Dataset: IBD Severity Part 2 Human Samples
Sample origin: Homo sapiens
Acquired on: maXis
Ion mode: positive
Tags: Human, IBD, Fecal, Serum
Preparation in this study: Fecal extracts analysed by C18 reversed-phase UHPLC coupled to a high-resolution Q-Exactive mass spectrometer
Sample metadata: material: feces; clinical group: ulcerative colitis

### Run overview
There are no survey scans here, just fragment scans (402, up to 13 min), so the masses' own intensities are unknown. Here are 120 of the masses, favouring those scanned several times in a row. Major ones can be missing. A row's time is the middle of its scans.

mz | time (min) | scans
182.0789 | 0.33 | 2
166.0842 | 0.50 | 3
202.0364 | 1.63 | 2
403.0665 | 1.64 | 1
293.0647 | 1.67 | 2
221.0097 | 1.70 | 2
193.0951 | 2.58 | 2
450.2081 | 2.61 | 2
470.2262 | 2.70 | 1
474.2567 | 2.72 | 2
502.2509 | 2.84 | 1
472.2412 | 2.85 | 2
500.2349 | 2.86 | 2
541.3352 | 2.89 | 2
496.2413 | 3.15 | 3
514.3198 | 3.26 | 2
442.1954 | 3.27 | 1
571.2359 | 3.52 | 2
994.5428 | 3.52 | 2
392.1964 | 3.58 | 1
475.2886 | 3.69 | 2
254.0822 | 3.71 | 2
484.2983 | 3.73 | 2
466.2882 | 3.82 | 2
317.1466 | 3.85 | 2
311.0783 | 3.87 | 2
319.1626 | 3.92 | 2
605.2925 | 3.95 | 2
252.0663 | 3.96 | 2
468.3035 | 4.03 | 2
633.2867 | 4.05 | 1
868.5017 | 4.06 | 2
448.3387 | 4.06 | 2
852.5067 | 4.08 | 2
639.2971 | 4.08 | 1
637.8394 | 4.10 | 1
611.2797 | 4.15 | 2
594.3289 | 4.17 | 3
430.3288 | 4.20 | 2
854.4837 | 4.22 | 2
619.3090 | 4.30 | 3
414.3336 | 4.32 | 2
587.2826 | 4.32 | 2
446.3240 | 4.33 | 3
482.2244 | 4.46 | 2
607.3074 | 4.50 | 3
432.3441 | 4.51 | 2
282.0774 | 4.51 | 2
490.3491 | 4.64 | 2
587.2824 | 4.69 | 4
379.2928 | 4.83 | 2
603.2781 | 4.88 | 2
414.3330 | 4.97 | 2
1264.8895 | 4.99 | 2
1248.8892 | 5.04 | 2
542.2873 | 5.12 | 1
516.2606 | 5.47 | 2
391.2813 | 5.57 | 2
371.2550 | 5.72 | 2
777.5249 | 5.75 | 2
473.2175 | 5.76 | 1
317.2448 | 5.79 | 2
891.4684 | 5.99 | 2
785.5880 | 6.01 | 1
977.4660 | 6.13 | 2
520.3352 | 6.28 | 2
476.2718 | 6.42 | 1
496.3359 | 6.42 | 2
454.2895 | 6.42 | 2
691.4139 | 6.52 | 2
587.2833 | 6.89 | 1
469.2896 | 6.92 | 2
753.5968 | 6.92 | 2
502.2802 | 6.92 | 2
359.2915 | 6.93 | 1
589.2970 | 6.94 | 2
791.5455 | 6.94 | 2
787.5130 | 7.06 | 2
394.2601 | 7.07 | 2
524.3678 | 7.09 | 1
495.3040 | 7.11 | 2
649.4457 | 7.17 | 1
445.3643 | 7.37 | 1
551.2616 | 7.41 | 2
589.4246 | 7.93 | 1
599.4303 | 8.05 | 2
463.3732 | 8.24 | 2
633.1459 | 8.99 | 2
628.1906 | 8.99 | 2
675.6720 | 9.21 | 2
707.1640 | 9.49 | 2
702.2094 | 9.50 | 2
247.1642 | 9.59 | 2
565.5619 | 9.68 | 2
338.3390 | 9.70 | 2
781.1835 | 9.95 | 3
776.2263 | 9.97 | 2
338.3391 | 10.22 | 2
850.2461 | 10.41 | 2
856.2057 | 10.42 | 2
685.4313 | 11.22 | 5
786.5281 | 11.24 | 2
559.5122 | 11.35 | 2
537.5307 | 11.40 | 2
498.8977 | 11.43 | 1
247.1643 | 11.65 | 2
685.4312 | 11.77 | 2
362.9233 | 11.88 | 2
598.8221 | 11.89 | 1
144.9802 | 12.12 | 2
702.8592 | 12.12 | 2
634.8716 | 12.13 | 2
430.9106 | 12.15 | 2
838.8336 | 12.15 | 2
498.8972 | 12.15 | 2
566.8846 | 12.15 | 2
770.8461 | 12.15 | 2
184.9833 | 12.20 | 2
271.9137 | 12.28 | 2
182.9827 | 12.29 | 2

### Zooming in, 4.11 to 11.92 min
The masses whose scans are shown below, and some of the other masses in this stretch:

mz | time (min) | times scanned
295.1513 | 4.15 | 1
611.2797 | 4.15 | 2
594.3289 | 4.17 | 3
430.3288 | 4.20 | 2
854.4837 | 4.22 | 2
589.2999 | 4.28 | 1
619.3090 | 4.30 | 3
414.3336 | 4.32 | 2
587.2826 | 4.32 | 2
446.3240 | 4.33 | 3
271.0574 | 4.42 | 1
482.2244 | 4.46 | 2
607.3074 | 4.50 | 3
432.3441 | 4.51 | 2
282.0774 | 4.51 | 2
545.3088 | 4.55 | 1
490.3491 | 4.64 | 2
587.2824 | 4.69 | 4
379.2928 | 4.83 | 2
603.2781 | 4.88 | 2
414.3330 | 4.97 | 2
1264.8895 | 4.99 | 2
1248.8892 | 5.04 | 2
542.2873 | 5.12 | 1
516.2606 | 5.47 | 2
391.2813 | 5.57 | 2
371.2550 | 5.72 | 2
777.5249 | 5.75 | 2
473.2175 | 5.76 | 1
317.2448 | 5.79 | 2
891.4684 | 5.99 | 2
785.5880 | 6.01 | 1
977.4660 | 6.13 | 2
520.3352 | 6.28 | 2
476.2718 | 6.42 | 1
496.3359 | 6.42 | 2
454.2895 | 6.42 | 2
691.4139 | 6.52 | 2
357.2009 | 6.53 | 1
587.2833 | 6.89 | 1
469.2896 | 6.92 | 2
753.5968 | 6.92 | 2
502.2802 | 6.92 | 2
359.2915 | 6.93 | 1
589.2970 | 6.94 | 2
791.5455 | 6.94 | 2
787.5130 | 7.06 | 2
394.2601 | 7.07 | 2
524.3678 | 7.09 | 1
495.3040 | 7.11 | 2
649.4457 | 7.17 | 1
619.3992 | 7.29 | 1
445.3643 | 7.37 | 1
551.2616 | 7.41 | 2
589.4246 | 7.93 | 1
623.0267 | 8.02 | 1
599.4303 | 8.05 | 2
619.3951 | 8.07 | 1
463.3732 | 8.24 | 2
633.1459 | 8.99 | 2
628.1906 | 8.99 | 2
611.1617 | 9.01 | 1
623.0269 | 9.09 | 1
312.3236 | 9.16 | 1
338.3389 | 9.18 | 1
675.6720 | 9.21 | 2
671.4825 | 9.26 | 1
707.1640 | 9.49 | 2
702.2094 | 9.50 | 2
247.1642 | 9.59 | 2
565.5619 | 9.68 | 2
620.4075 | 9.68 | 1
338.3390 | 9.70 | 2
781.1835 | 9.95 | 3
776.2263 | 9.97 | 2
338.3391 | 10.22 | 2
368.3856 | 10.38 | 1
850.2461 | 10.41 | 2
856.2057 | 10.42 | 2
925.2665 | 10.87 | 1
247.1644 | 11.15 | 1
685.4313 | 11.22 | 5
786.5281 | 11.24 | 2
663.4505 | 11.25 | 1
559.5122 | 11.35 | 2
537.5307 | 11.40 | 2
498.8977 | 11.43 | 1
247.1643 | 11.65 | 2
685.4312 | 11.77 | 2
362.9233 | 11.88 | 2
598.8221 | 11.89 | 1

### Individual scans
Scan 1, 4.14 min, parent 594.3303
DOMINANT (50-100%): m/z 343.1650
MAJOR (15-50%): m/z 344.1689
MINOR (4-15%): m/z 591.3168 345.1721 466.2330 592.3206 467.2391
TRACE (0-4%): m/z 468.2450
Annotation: Tentative composition C33H45N4O6+. The selected precursor is its M+1 isotope peak.

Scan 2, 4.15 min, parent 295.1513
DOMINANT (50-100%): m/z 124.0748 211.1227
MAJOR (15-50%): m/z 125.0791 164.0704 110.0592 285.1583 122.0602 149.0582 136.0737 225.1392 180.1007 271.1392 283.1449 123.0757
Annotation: By mass alone: 124.0748 C7H10NO+, 110.0592 C6H8NO+.

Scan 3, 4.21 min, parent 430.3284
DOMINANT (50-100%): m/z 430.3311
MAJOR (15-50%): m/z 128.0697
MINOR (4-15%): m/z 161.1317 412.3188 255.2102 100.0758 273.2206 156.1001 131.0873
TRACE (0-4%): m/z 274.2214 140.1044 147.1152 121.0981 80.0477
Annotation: Neutral losses: H2O to 412.3188. Tentative formulas, best first: C27H44NO3+ 0.93. Under C27H44NO3+: fragment formulas: 412.3188 C27H42NO2+, 161.1317 C12H17+, 156.1001 C8H14NO2+, 147.1152 C11H15+, 128.0697 C6H10NO2+, 100.0758 C5H10NO+.

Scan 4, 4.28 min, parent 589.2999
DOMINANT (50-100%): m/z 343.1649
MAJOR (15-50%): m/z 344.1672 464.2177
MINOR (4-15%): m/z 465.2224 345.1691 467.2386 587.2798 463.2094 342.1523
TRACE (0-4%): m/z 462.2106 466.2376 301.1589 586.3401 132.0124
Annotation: [M+H]+ of C33H40N4O6; best candidate, uncertain: C=CC1=C(C)C(CC2=NC(=Cc3[nH]c(CC4NC(=O)C(C)=C4CC)c(C)c3CCC(=O)O)C(CCC(=O)O)=C2C)NC1=O.
Fragment ions: 343.1649 = C22H21N3O+•; 463.2094 = C28H31O6+; 464.2177 = C31H30NO3+
Possible structures for C33H40N4O6 [M+H]+ (probability): C=CC1=C(C)C(CC2=NC(=Cc3[nH]c(CC4NC(=O)C(C)=C4CC)c(C)c3CCC(=O)O)C(CCC(=O)O)=C2C)NC1=O 0.57; other 0.43

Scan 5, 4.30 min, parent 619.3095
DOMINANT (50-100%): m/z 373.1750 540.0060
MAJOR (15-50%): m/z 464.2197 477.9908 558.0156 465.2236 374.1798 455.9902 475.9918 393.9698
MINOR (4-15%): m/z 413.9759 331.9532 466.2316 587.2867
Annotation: Likely formula C34H42N4O7 ([M+H]+, ion C34H43N4O7+). Some main peaks are unassigned, so the spectrum may be mixed.

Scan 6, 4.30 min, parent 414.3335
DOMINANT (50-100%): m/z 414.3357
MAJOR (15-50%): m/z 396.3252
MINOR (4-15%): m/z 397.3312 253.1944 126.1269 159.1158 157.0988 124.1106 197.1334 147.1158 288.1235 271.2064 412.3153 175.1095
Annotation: Tentative composition C27H44NO2+. This scan alone may not settle the call.

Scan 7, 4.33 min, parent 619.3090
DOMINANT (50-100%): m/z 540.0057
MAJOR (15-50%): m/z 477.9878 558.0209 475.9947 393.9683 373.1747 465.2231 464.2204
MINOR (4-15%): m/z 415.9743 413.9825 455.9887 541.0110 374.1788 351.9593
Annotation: Likely formula C34H42N4O7 ([M+H]+, ion C34H43N4O7+). Some main peaks are unassigned, so the spectrum may be mixed.

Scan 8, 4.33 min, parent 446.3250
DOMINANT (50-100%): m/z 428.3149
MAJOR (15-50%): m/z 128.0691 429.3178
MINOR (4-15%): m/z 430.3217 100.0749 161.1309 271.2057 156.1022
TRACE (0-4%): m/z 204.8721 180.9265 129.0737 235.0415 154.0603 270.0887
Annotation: Tentative composition C27H44NO4+. This scan alone may not settle the call.

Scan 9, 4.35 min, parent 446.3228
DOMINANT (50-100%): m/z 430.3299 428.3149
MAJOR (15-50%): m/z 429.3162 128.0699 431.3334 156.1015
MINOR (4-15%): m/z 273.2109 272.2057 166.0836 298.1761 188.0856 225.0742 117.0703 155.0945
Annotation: Tentative composition C27H44NO4+. This scan alone may not settle the call.

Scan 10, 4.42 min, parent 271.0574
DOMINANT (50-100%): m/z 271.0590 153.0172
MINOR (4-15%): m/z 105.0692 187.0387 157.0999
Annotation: Tentative composition C15H11O5+.
Fragment ions: 153.0172 = C7H5O4+; 271.0590 = C15H11O5+ precursor

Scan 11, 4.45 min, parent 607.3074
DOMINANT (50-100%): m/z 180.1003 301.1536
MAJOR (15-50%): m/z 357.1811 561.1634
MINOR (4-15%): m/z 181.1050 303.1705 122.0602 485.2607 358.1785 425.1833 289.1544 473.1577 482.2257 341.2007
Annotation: Tentative composition C33H43N4O7+.
Fragment ions: 180.1003 = C10H14NO2+; 301.1536 = C17H21N2O3+; 341.2007 = C12H29N4O7+; 358.1785 = C24H24NO2+; 482.2257 = C26H32N3O6+; 485.2607 = C27H37N2O6+
Possible structures for C33H42N4O7 [M+H]+ (probability): C=CC1=C(C)C(Cc2[nH]c(Cc3[nH]c(C=C4NC(=O)C(C)C4CCO)c(C)c3CCC(=O)O)c(CCC(=O)O)c2C)NC1=O 0.06; C=CC1=C(C)C(Cc2[nH]c(Cc3[nH]c(C=C4NC(=O)C(C)C4CC)c(C)c3CC(O)C(=O)O)c(CCC(=O)O)c2C)NC1=O 0.05; CCC1=C(C)C(Cc2[nH]c(CC34NC(C=C5NC(=O)C(C)C5CC)=C(C)C3(CCC(=O)O)O4)c(CCC(=O)O)c2C)=NC1=O 0.03; other 0.86

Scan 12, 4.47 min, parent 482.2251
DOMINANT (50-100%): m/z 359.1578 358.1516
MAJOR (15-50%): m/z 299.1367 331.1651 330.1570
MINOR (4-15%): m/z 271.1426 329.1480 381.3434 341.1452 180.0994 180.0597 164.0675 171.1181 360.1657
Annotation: Likely formula C26H31N3O6 ([M+H]+, ion C26H32N3O6+). Likely class: Tetrapyrroles and derivatives.
Fragment ions: 180.0597 = C4H10N3O5+; 271.1426 = C16H19N2O2+; 299.1367 = C17H19N2O3+; 329.1480 = C18H21N2O4+; 330.1570 = C21H20N3O+; 331.1651 = C21H21N3O+•; 359.1578 = C19H23N2O5+

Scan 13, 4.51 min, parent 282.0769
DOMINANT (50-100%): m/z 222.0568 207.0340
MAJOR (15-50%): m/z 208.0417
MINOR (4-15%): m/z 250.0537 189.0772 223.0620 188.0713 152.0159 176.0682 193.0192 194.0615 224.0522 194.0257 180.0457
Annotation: Tentative composition C13H16NO4S+.
Fragment ions: 152.0159 = C7H6NOS+; 180.0457 = C9H10NOS+; 189.0772 = C11H11NO2+•; 194.0257 = C9H8NO2S+; 194.0615 = C10H12NOS+; 207.0340 = C10H9NO2S+•; 208.0417 = C10H10NO2S+; 222.0568 = C11H12NO2S+

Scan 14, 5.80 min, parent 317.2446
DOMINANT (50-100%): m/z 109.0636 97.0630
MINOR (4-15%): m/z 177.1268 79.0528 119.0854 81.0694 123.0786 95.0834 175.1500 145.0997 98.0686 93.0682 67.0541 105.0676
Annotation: Likely formula C21H32O2 ([M+H]+, ion C21H33O2+). This scan alone may not settle the call.
Fragment ions: 67.0541 = C5H7+; 79.0528 = C6H7+; 81.0694 = C6H9+; 109.0636 = C7H9O+; 119.0854 = C9H11+; 123.0786 = C8H11O+; 145.0997 = C11H13+; 177.1268 = C12H17O+
Possible structures for C21H32O2 [M+H]+ (probability): 20-hydroxypregn-4-en-3-one, CC(O)C1CCC2C3CCC4=CC(=O)CCC4(C)C3CCC12C 0.29; Calusterone, CC1CC2=CC(=O)CCC2(C)C2CCC3(C)C(CCC3(C)O)C12 0.10; Norboletone, CCC1(O)CCC2C3CCC4=CC(=O)CCC4C3CCC21CC 0.06; other 0.55

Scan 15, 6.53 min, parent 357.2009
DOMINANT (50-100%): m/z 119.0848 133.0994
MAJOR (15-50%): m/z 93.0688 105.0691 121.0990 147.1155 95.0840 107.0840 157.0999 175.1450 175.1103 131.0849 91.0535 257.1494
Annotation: Likely formula C20H30O4 ([M+Na]+, ion C20H30NaO4+).
Fragment ions: 91.0535 = C7H7+; 93.0688 = C7H9+; 95.0840 = C7H11+; 105.0691 = C8H9+; 107.0840 = C8H11+; 119.0848 = C9H11+; 131.0849 = C10H11+; 133.0994 = C10H13+; 147.1155 = C11H15+; 157.0999 = C12H13+; 175.1103 = C12H15O+; 257.1494 = C15H22NaO2+
Possible structures for C20H30O4 [M+Na]+ (probability): Crispanone, CC=C(C)C(=O)OC1C=C(C)CCC2(O)C(C(C)C)CC(=O)C12C 0.18; Lapidine, CC=C(C)C(=O)OC1CC(C)=CC(=O)C2(C)CCC(O)(C(C)C)C12 0.09; other 0.73

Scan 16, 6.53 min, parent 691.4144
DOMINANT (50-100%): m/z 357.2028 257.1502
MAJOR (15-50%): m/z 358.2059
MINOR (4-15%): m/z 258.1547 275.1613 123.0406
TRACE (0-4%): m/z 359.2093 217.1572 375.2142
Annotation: Elutes with scan 15, and together they fit one molecule, C20H30O4, as [M+Na]+ there and [2M+Na]+ here. The ion is then C40H60NaO8+.
Fragment ions: 123.0406 = C5H8NaO2+; 257.1502 = C15H22NaO2+; 275.1613 = C17H23O3+; 357.2028 = C22H29O4+

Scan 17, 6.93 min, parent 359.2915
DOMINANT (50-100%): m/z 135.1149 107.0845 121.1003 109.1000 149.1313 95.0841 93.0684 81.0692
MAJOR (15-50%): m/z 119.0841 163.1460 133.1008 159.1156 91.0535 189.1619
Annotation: [M+H-H2O]+ of C24H40O3; a weak lead is Lithocholic acid, CC(CCC(=O)O)C1CCC2C3CCC4CC(O)CCC4(C)C3CCC12C or something close to it.
Fragment ions: 81.0692 = C6H9+; 91.0535 = C7H7+; 93.0684 = C7H9+; 95.0841 = C7H11+; 107.0845 = C8H11+; 109.1000 = C8H13+; 119.0841 = C9H11+; 121.1003 = C9H13+; 133.1008 = C10H13+; 135.1149 = C10H15+; 149.1313 = C11H17+; 159.1156 = C12H15+; 163.1460 = C12H19+; 189.1619 = C14H21+
Possible structures for C24H40O3 [M+H-H2O]+ (probability): Lithocholic acid, CC(CCC(=O)O)C1CCC2C3CCC4CC(O)CCC4(C)C3CCC12C 0.46; CC(CCC(=O)O)C1CCC2C3CCC4CCCC(O)C4(C)C3CCC12C 0.04; CC(CCC1CCC2C3CCC4CC(O)CCC4(C)C3CCC12C)C(=O)O 0.03; other 0.47

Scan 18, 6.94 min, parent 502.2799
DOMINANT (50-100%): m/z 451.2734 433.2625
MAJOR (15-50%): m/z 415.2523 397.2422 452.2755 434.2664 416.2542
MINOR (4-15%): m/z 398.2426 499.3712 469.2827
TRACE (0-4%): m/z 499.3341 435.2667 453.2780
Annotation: Tentative formulas, best first: C25H44NO7S+ 0.24.

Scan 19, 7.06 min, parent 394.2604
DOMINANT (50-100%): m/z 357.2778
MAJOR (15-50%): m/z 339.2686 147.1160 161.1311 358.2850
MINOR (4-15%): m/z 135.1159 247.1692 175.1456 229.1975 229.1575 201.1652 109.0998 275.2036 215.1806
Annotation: Neutral losses: HCl to 358.2850. By mass alone: 161.1311 C12H17+, 147.1160 C11H15+, 135.1159 C10H15+, 109.0998 C8H13+.

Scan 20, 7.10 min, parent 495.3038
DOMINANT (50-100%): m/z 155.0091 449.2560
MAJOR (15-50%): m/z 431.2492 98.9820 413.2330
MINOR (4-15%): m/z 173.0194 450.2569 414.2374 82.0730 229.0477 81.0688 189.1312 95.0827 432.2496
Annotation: Composition C24H48O8P+; not identified further. This scan alone may not settle the call.

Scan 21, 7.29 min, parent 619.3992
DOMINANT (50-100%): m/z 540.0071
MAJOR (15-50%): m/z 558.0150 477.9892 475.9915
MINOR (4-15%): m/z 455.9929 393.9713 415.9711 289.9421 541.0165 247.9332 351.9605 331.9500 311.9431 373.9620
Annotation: Tentative composition C30H60NaO11+. Some main peaks are unassigned, so the spectrum may be mixed.

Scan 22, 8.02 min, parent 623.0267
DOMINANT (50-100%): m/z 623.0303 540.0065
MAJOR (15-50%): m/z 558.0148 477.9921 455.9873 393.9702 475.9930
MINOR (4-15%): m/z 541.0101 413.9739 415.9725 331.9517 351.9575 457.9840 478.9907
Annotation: Likely inorganic or metal-containing ion. This scan alone may not settle the call.

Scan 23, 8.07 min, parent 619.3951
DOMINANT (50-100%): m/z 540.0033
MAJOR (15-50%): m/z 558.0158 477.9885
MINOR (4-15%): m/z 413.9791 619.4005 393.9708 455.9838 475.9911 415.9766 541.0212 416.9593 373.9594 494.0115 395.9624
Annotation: Tentative composition C39H55O6+. This spectrum alone may not be enough to confirm it. Some main peaks are unassigned, so the spectrum may be mixed.

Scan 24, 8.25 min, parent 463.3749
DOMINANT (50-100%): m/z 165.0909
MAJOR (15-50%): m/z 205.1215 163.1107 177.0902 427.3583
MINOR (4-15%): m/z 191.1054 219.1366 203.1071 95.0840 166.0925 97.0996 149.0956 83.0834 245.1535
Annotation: By mass alone: 163.1107 C11H15O+, 149.0956 C10H13O+.

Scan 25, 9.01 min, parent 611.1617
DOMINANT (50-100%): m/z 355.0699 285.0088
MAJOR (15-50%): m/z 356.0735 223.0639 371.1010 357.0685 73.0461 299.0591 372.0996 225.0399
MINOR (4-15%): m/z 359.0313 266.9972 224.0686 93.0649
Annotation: Likely siloxane background ion.

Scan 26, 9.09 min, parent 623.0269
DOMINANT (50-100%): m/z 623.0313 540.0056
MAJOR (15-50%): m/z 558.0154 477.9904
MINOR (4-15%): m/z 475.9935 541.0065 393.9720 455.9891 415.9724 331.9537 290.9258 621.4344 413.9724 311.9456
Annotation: Likely inorganic or metal-containing ion. This scan alone may not settle the call.

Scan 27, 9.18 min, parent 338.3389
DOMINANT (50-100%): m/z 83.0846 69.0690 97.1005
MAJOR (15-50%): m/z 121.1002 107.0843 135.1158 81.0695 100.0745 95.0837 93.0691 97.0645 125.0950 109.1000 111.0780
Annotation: Level 3: C22H43NO | [M+H]+ | FA 22:1 amide or isomer.
Fragment ions: 69.0690 = C5H9+; 81.0695 = C6H9+; 83.0846 = C6H11+; 93.0691 = C7H9+; 97.0645 = C6H9O+; 97.1005 = C7H13+; 100.0745 = C5H10NO+; 107.0843 = C8H11+; 109.1000 = C8H13+; 121.1002 = C9H13+; 125.0950 = C8H13O+; 135.1158 = C10H15+

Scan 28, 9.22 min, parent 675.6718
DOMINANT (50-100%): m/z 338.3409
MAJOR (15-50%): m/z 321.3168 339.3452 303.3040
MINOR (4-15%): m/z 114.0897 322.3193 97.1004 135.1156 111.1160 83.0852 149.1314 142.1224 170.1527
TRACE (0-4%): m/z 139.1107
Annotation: Comes out with scan 27, and together they fit one molecule, C22H43NO, as [M+H]+ there and [2M+H]+ here. So this ion is probably C44H87N2O2+.

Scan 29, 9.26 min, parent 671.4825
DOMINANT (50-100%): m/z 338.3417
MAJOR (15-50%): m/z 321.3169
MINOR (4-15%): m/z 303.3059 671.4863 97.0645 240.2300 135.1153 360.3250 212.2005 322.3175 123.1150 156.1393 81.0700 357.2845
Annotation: By mass alone: 135.1153 C10H15+, 97.0645 C6H9O+.

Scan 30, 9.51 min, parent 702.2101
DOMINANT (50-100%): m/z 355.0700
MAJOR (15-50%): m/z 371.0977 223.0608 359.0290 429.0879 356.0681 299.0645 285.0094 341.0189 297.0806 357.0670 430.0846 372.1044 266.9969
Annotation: Likely siloxane background ion.

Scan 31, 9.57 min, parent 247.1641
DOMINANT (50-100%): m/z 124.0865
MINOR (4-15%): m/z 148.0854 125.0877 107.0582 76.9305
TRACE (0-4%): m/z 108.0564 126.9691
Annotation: Tentative composition C12H19N6+.
Fragment ions: 124.0865 = C6H10N3+; 148.0854 = C8H10N3+

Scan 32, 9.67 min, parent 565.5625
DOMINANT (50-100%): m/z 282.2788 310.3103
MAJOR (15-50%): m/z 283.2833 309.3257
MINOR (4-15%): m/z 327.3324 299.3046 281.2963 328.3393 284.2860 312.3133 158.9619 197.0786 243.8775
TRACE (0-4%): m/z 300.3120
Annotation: Tentative composition C36H73N2O2+. This spectrum alone may not be enough to confirm it.

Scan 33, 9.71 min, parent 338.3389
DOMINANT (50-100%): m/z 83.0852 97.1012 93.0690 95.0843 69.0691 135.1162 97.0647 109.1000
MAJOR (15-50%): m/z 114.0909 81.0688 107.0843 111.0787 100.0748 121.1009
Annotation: Likely formula C22H43NO ([M+H]+, ion C22H44NO+).
Fragment ions: 69.0691 = C5H9+; 81.0688 = C6H9+; 83.0852 = C6H11+; 93.0690 = C7H9+; 95.0843 = C7H11+; 97.0647 = C6H9O+; 97.1012 = C7H13+; 100.0748 = C5H10NO+; 107.0843 = C8H11+; 109.1000 = C8H13+; 111.0787 = C7H11O+; 114.0909 = C6H12NO+; 121.1009 = C9H13+; 135.1162 = C10H15+

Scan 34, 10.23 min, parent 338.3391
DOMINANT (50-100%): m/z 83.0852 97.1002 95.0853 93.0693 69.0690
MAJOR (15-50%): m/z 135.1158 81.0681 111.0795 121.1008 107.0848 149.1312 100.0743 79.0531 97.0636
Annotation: Likely formula C22H43NO ([M+H]+, ion C22H44NO+).
Fragment ions: 69.0690 = C5H9+; 79.0531 = C6H7+; 83.0852 = C6H11+; 93.0693 = C7H9+; 95.0853 = C7H11+; 97.0636 = C6H9O+; 97.1002 = C7H13+; 100.0743 = C5H10NO+; 107.0848 = C8H11+; 111.0795 = C7H11O+; 121.1008 = C9H13+; 135.1158 = C10H15+; 149.1312 = C11H17+

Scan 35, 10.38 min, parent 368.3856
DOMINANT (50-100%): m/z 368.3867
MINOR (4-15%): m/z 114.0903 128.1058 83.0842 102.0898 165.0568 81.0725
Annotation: Tentative composition C24H50NO+.
Fragment ions: 83.0842 = C6H11+; 102.0898 = C5H12NO+; 114.0903 = C6H12NO+; 128.1058 = C7H14NO+; 368.3867 = C24H50NO+ precursor
Possible structures (probability): cethexonium, CCCCCCCCCCCCCCCC[N+](C)(C)C1CCCCC1O as [M]+ 0.29; 4-ethyl-2-octadecan-2-ylmorpholine, CCCCCCCCCCCCCCCCC(C)C1CN(CC)CCO1 as [M+H]+ 0.05; other 0.66

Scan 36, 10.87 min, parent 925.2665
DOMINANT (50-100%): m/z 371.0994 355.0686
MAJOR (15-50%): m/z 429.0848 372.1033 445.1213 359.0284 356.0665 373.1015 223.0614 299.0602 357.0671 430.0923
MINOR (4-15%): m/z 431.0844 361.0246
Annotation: Likely siloxane background ion.

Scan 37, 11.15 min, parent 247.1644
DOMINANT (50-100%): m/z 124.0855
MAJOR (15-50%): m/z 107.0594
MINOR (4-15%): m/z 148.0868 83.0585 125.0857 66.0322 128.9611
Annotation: Tentative composition C12H19N6+.
Fragment ions: 107.0594 = C6H7N2+; 124.0855 = C6H10N3+

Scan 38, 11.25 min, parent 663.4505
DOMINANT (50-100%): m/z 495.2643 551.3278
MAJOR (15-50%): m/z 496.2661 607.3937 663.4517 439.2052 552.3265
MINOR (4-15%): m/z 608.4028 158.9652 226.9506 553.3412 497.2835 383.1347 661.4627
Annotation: Tentative composition C42H64O4P+. This spectrum alone may not be enough to confirm it.

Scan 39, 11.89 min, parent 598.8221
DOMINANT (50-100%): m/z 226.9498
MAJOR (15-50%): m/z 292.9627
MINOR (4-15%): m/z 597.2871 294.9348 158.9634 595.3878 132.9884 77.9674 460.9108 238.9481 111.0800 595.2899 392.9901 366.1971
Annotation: Likely inorganic or metal-containing ion.

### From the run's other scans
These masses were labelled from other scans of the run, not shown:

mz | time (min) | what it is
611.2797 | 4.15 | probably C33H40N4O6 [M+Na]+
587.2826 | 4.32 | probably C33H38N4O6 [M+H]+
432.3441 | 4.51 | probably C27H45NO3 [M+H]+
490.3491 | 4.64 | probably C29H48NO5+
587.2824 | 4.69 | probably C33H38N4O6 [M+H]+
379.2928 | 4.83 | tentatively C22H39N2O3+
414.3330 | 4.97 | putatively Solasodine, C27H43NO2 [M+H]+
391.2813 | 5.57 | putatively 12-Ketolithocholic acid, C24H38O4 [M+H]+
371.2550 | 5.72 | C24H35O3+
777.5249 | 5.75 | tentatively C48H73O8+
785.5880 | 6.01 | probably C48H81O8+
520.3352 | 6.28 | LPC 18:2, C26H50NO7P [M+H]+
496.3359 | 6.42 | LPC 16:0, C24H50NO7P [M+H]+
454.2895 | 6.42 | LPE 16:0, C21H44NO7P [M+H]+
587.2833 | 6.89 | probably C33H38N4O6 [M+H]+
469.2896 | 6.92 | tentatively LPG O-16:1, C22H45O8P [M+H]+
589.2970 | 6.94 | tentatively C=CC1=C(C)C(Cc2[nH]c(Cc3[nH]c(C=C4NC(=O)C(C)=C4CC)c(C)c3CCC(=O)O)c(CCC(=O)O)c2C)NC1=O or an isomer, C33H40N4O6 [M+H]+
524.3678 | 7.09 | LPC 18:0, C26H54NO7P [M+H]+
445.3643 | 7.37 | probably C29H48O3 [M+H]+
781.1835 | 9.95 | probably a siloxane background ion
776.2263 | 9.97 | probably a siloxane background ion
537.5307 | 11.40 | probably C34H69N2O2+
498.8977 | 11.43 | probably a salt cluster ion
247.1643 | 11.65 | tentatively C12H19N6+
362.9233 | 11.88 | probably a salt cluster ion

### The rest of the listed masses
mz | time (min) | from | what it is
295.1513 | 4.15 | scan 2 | no label
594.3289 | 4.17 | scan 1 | perhaps an isotope peak of C33H45N4O6+
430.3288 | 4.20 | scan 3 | no label
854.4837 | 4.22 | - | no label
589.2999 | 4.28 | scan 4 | tentatively C=CC1=C(C)C(CC2=NC(=Cc3[nH]c(CC4NC(=O)C(C)=C4CC)c(C)c3CCC(=O)O)C(CCC(=O)O)=C2C)NC1=O, C33H40N4O6 [M+H]+
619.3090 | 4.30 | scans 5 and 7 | probably C34H42N4O7 [M+H]+ (the spectrum may be mixed)
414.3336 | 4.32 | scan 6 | tentatively C27H44NO2+
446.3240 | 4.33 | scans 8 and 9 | tentatively C27H44NO4+
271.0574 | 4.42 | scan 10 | tentatively C15H11O5+
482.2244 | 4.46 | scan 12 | probably C26H31N3O6 [M+H]+
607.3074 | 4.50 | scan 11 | tentatively C33H43N4O7+
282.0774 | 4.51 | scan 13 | tentatively C13H16NO4S+
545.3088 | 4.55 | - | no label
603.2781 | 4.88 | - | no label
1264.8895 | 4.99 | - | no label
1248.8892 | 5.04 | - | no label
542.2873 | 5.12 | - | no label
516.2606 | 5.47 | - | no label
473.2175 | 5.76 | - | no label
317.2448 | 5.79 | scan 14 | probably C21H32O2 [M+H]+
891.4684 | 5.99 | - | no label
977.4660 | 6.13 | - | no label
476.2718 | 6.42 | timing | probably [M+Na]+ of the molecule that gives 454.2895 (LPE 16:0)
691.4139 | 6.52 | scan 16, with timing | probably [2M+Na]+ of the molecule that gives 357.2009 (C20H30O4)
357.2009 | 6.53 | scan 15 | probably C20H30O4 [M+Na]+
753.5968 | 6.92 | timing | probably [2M+H]+ of the molecule that gives 359.2915 (tentatively Lithocholic acid or an isomer)
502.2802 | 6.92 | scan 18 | no label
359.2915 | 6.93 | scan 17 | tentatively Lithocholic acid or an isomer, C24H40O3 [M+H-H2O]+
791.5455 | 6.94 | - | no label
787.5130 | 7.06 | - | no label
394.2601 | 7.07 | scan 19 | no label
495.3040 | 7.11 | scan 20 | probably C24H48O8P+
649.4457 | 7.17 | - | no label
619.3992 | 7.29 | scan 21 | tentatively C30H60NaO11+ (the spectrum may be mixed)
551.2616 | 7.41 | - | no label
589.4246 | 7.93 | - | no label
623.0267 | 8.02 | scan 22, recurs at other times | probably an inorganic or metal-containing ion (perhaps background, or a peak's tail)
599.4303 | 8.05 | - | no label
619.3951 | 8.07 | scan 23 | tentatively C39H55O6+ (the spectrum may be mixed)
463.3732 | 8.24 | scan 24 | no label
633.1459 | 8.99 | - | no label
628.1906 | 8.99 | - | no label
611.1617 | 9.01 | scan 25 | probably a siloxane background ion
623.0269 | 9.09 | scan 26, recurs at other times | probably an inorganic or metal-containing ion (perhaps background, or a peak's tail)
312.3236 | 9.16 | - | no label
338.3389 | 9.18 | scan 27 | tentatively FA 22:1 amide or an isomer, C22H43NO [M+H]+, usually a lab contaminant
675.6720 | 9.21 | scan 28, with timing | probably [2M+H]+ of the molecule that gives 338.3389 (tentatively FA 22:1 amide or an isomer), usually a lab contaminant
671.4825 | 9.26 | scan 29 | no label
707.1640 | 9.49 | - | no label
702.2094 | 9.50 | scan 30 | probably a siloxane background ion
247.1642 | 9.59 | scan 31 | tentatively C12H19N6+
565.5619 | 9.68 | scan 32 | tentatively C36H73N2O2+
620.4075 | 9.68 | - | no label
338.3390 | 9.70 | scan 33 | probably C22H43NO [M+H]+
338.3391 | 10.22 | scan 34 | probably C22H43NO [M+H]+
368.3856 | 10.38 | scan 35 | tentatively C24H50NO+
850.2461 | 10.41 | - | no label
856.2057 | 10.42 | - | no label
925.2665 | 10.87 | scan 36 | probably a siloxane background ion
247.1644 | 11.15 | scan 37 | tentatively C12H19N6+
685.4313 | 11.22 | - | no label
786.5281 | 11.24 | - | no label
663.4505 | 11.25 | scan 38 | tentatively C42H64O4P+
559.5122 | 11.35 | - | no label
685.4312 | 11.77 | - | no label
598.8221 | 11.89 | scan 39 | probably an inorganic or metal-containing ion

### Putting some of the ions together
- At 6.42 min, 2 masses probably come from one molecule, LPE 16:0 (C21H44NO7P): 454.2895 [M+H]+ and 476.2718 [M+Na]+.
- At 6.53 min, 2 masses probably come from one molecule, C20H30O4: 357.2009 [M+Na]+ and 691.4139 [2M+Na]+.
- At 6.93 min, 2 masses probably come from one molecule, tentatively Lithocholic acid or an isomer (C24H40O3): 359.2915 [M+H-H2O]+ and 753.5968 [2M+H]+.
- At 9.18 min, 2 masses probably come from one molecule, tentatively FA 22:1 amide or an isomer (C22H43NO), usually a lab contaminant: 338.3389 [M+H]+ and 675.6720 [2M+H]+.